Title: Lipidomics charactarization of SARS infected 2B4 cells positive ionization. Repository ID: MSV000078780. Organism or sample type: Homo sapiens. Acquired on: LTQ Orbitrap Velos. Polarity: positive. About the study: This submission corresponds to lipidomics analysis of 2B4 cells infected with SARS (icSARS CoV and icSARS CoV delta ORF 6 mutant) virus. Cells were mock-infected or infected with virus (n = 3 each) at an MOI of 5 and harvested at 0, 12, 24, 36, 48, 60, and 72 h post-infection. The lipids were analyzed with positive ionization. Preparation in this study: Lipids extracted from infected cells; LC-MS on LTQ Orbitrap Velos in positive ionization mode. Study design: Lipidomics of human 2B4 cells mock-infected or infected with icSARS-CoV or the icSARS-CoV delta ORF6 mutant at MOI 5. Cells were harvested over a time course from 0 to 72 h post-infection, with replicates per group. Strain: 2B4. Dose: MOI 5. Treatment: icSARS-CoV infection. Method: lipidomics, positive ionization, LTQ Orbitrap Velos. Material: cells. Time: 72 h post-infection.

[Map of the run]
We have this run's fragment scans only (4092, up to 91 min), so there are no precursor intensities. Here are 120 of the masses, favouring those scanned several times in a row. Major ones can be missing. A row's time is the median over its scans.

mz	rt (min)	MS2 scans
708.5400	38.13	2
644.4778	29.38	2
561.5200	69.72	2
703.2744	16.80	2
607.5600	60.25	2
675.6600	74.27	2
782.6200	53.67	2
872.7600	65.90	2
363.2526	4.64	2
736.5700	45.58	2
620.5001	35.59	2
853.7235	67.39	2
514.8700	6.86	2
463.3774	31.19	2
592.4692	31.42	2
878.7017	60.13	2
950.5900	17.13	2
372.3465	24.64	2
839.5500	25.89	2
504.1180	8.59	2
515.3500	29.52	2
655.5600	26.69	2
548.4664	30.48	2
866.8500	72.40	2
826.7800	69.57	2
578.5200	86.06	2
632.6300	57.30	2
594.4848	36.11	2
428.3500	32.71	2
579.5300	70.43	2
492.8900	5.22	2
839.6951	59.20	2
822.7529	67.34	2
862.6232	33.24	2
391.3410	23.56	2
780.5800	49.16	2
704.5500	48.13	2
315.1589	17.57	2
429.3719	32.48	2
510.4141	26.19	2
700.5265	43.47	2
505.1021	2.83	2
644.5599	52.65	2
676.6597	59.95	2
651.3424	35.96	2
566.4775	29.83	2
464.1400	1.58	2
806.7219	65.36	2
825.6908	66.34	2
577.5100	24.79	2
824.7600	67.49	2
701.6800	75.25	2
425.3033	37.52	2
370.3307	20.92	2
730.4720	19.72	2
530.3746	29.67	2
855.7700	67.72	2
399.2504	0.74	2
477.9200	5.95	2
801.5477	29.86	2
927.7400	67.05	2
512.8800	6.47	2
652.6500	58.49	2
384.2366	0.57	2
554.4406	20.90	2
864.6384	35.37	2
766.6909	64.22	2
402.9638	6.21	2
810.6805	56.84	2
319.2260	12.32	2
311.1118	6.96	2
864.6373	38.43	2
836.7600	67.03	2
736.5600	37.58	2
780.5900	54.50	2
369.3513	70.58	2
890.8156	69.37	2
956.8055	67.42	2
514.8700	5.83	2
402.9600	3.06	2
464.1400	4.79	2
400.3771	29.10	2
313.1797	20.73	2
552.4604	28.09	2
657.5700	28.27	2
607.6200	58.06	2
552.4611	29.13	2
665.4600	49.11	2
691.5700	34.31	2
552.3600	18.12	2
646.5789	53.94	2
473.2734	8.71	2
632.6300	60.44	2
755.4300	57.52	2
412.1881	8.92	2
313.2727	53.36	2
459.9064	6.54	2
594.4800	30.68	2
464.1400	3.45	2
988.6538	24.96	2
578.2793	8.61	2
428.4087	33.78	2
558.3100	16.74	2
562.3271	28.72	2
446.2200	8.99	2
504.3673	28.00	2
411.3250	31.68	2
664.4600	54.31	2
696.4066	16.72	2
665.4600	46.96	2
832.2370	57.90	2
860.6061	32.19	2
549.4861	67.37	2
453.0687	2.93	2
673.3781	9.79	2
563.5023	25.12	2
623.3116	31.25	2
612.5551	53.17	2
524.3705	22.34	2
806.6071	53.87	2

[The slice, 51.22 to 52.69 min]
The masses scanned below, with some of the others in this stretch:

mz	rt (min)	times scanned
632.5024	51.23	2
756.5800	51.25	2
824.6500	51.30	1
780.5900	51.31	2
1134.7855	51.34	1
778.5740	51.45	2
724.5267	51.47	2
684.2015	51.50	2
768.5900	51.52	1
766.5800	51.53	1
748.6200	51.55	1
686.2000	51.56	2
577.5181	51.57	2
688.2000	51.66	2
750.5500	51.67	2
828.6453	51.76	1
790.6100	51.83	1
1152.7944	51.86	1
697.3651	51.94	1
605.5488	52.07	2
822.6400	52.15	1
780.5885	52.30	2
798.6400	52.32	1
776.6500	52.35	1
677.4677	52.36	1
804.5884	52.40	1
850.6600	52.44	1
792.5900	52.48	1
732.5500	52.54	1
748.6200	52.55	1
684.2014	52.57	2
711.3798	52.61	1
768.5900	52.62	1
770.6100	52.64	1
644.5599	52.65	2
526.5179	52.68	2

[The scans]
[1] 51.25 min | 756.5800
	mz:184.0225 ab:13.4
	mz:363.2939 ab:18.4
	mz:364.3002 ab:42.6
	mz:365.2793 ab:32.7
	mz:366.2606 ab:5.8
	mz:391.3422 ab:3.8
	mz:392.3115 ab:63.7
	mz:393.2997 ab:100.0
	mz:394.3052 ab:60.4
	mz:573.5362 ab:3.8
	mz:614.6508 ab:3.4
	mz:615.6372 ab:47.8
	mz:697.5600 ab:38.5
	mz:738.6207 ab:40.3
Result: Tentative composition C43H81NO7P+. What was isolated is the M+2 isotope of that ion.

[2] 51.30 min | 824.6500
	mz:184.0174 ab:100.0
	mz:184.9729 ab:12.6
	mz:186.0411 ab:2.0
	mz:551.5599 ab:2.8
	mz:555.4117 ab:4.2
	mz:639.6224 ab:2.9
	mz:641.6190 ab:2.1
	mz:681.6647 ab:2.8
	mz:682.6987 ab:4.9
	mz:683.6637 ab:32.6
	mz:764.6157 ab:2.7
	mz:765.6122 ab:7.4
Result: Tentative composition C48H91NO7P+. A better scan would help confirm this.

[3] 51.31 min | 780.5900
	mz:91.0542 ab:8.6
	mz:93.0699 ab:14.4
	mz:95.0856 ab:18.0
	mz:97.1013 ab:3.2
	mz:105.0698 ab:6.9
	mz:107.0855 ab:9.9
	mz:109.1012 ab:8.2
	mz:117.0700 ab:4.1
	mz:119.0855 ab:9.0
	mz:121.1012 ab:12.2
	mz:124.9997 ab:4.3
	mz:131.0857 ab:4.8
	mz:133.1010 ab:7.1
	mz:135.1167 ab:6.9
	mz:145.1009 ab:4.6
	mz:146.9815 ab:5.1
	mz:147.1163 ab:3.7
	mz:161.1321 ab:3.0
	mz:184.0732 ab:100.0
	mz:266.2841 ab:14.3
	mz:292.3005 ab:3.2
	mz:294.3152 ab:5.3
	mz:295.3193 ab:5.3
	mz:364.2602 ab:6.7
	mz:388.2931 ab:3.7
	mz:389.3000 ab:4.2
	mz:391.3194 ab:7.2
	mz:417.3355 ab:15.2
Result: Ion C45H83NO7P+, likely [M+H]+ of C45H82NO7P; structure open. Confidence 0.84. Class: Glycerophospholipids.
Peak formulas, by exact mass: 91.0542 = C7H7+; 93.0699 = C7H9+; 95.0856 = C7H11+; 105.0698 = C8H9+; 107.0855 = C8H11+; 109.1012 = C8H13+; 117.0700 = C9H9+; 119.0855 = C9H11+; 121.1012 = C9H13+; 124.9997 = C2H6O4P+; 131.0857 = C10H11+; 133.1010 = C10H13+; 135.1167 = C10H15+; 145.1009 = C11H13+; 184.0732 = C5H15NO4P+; 266.2841 = C18H36N+; 294.3152 = C20H40N+; 364.2602 = C18H39NO4P+; 391.3194 = C25H43O3+; 417.3355 = C27H45O3+

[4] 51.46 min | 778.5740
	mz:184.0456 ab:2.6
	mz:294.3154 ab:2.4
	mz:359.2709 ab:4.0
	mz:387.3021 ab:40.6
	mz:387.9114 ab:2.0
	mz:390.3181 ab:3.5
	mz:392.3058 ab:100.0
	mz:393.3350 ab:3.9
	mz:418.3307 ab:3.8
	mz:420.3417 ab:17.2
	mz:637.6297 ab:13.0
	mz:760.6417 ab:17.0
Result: The ion is C45H81NO7P+. A better scan would help confirm this. Confidence 0.98.
Peak formulas, by exact mass: 359.2709 = C20H40O3P+; 387.3021 = C22H44O3P+

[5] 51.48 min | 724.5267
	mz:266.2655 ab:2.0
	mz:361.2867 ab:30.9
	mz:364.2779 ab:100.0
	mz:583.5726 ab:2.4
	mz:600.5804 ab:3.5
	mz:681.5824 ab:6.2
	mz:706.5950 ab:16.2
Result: Tentative composition C41H75NO7P+. A better scan would help confirm this.

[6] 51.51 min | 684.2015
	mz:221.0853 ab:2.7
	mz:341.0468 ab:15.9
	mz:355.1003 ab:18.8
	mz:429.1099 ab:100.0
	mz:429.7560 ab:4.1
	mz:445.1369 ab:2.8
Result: Likely siloxane background ion. A better scan would help confirm this. Confidence 0.93.

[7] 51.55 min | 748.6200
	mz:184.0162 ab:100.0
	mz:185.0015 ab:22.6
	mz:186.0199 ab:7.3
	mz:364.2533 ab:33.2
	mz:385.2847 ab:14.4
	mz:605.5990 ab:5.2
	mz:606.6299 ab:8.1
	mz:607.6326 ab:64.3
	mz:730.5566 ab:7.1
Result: Tentative composition C42H87NO7P+. A better scan would help confirm this. Confidence 0.50.
Peak formulas, by exact mass: 184.0162 = C7H7NO3P+; 385.2847 = C22H42O3P+

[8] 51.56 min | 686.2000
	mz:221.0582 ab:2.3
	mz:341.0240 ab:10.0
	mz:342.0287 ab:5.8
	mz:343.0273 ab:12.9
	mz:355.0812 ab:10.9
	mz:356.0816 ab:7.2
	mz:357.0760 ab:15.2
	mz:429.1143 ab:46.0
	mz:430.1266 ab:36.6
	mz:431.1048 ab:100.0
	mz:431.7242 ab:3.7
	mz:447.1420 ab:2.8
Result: Likely siloxane background ion. A better scan would help confirm this. Confidence 0.93.

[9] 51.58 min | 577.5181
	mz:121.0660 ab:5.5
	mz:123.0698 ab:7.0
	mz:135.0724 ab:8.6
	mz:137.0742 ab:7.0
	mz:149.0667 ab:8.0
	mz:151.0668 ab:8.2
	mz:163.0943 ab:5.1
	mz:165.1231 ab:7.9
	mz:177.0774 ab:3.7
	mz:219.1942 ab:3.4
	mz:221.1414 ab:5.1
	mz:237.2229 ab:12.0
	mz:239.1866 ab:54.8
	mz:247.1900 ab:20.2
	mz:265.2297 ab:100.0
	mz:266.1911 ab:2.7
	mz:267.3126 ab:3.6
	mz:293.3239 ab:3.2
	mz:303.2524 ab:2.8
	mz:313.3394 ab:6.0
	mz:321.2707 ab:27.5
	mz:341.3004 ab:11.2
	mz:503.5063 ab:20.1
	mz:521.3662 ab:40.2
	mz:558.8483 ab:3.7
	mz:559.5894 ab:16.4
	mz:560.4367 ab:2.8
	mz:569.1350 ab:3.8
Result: The ion is C37H69O4+. A better scan would help confirm this. Some main peaks are unassigned, so the spectrum may be mixed.

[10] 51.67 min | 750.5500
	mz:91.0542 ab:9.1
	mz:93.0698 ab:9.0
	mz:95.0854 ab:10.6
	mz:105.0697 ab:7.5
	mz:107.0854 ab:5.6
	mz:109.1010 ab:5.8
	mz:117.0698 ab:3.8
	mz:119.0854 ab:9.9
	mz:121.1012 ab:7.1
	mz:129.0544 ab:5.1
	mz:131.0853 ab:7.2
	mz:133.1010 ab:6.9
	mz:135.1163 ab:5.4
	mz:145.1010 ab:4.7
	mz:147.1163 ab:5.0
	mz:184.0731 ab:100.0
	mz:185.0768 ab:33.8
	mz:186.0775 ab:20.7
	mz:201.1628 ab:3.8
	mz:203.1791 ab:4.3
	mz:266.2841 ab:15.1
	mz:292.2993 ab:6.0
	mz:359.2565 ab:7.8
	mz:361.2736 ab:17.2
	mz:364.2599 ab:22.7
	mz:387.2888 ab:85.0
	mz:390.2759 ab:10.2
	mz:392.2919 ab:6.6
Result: Low-mass fragments fit 135.1163 C10H15+, 133.1010 C10H13+, 131.0853 C10H11+, 129.0544 C6H9O3+, 121.1012 C9H13+, 119.0854 C9H11+, 109.1010 C8H13+, 107.0854 C8H11+, 105.0697 C8H9+, 95.0854 C7H11+, 93.0698 C7H9+, 91.0542 C7H7+.

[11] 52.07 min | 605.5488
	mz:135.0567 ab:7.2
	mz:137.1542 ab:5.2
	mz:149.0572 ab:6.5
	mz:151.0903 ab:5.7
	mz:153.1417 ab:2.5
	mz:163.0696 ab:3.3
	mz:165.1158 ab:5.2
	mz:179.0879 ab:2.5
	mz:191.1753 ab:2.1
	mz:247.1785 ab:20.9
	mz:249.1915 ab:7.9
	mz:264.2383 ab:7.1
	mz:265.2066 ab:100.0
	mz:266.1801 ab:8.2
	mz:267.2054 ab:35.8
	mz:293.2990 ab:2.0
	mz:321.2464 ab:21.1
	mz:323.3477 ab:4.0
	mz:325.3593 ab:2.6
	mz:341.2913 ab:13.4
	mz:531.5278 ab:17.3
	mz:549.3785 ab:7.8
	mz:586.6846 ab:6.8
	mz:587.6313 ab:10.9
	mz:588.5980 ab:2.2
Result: The ion is C39H73O4+. A better scan would help confirm this. Some main peaks are unassigned, so the spectrum may be mixed.

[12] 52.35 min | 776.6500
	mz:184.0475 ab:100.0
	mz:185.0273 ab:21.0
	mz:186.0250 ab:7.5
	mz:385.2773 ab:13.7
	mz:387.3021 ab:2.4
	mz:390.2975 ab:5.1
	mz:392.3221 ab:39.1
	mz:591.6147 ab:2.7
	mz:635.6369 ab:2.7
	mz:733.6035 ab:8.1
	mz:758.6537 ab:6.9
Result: Tentative composition C44H91NO7P+. A better scan would help confirm this. Some main peaks are unassigned, so the spectrum may be mixed.

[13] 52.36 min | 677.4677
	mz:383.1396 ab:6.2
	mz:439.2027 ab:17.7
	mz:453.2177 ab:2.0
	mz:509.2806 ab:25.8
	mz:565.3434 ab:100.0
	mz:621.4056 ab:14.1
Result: Tentative composition C43H66O4P+. Confidence 0.52.
Peak formulas, by exact mass: 383.1396 = C22H24O4P+; 439.2027 = C26H32O4P+; 509.2806 = C31H42O4P+; 565.3434 = C35H50O4P+; 621.4056 = C39H58O4P+ loss of C4H8

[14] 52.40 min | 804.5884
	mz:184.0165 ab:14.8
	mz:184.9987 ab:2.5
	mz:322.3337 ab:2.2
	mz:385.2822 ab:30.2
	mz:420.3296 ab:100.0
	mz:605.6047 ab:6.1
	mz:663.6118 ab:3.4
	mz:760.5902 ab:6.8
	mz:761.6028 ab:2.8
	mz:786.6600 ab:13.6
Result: The ion is C47H83NO7P+. A better scan would help confirm this.

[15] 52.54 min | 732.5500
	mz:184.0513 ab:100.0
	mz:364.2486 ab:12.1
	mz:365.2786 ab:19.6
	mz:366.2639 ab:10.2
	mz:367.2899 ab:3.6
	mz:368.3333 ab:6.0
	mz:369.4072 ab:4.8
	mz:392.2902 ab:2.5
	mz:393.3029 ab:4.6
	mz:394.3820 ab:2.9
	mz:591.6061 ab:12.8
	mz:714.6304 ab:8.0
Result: Tentatively the lipid PE 35:1 (C40H78NO8P, [M+H]+). A better scan would help confirm this. Confidence 0.54.
Peak formulas, by exact mass: 364.2486 = C21H34NO4+; 366.2639 = C21H36NO4+; 369.4072 = C25H53O+

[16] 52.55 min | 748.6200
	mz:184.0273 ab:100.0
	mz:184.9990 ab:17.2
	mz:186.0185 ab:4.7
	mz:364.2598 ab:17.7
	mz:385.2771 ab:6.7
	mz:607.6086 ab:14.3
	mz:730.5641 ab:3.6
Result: Likely the lipid PE O-37:0 (C42H86NO7P, [M+H]+). A better scan would help confirm this. Confidence 0.80.
Peak formulas, by exact mass: 184.0273 = C8H9O3P+•; 184.9990 = C7H6O4P+; 364.2598 = C18H39NO4P+

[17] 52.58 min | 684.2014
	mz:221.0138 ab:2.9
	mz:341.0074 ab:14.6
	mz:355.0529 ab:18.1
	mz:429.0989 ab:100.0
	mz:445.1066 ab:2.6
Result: Likely siloxane background ion. A better scan would help confirm this. Confidence 0.93.

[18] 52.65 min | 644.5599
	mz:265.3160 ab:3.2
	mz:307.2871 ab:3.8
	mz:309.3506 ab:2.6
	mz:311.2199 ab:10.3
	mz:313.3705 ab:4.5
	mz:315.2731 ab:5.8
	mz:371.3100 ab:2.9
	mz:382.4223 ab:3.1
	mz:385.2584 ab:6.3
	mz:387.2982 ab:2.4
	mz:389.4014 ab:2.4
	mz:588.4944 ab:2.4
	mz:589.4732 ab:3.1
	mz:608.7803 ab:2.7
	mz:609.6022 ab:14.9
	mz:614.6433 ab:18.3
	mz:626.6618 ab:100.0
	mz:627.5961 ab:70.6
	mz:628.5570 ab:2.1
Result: Tentative composition C41H74NO4+. A better scan would help confirm this. Some main peaks are unassigned, so the spectrum may be mixed.

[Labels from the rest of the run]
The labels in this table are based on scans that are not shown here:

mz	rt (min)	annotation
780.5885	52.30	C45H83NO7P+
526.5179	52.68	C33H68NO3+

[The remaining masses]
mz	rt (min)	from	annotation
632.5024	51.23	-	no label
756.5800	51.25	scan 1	perhaps an isotope peak of C43H81NO7P+
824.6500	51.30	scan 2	tentatively C48H91NO7P+
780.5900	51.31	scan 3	probably C45H82NO7P [M+H]+
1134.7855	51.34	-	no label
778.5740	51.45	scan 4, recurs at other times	probably C45H81NO7P+ (perhaps background, or a peak's tail)
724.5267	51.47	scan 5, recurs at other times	tentatively C41H75NO7P+ (perhaps background, or a peak's tail)
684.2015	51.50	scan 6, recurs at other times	probably a siloxane background ion (perhaps background, or a peak's tail)
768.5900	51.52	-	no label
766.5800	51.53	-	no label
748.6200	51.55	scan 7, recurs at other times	tentatively C42H87NO7P+ (perhaps background, or a peak's tail)
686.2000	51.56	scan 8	probably a siloxane background ion
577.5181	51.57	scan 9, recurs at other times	probably C37H69O4+ (the spectrum may be mixed) (perhaps background, or a peak's tail)
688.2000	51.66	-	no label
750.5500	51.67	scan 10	no label
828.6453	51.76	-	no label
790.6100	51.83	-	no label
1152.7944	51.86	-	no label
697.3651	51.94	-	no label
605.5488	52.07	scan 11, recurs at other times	probably C39H73O4+ (the spectrum may be mixed) (perhaps background, or a peak's tail)
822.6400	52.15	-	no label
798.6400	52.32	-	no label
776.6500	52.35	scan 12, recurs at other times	tentatively C44H91NO7P+ (the spectrum may be mixed) (perhaps background, or a peak's tail)
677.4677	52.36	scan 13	tentatively C43H66O4P+
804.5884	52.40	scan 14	probably C47H83NO7P+
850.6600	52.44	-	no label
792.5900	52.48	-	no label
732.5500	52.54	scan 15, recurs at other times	tentatively PE 35:1, C40H78NO8P [M+H]+ (perhaps background, or a peak's tail)
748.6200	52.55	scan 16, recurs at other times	likely PE O-37:0, C42H86NO7P [M+H]+ (perhaps background, or a peak's tail)
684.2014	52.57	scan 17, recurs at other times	probably a siloxane background ion (perhaps background, or a peak's tail)
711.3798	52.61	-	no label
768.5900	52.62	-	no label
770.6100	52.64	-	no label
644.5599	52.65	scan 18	tentatively C41H74NO4+ (the spectrum may be mixed)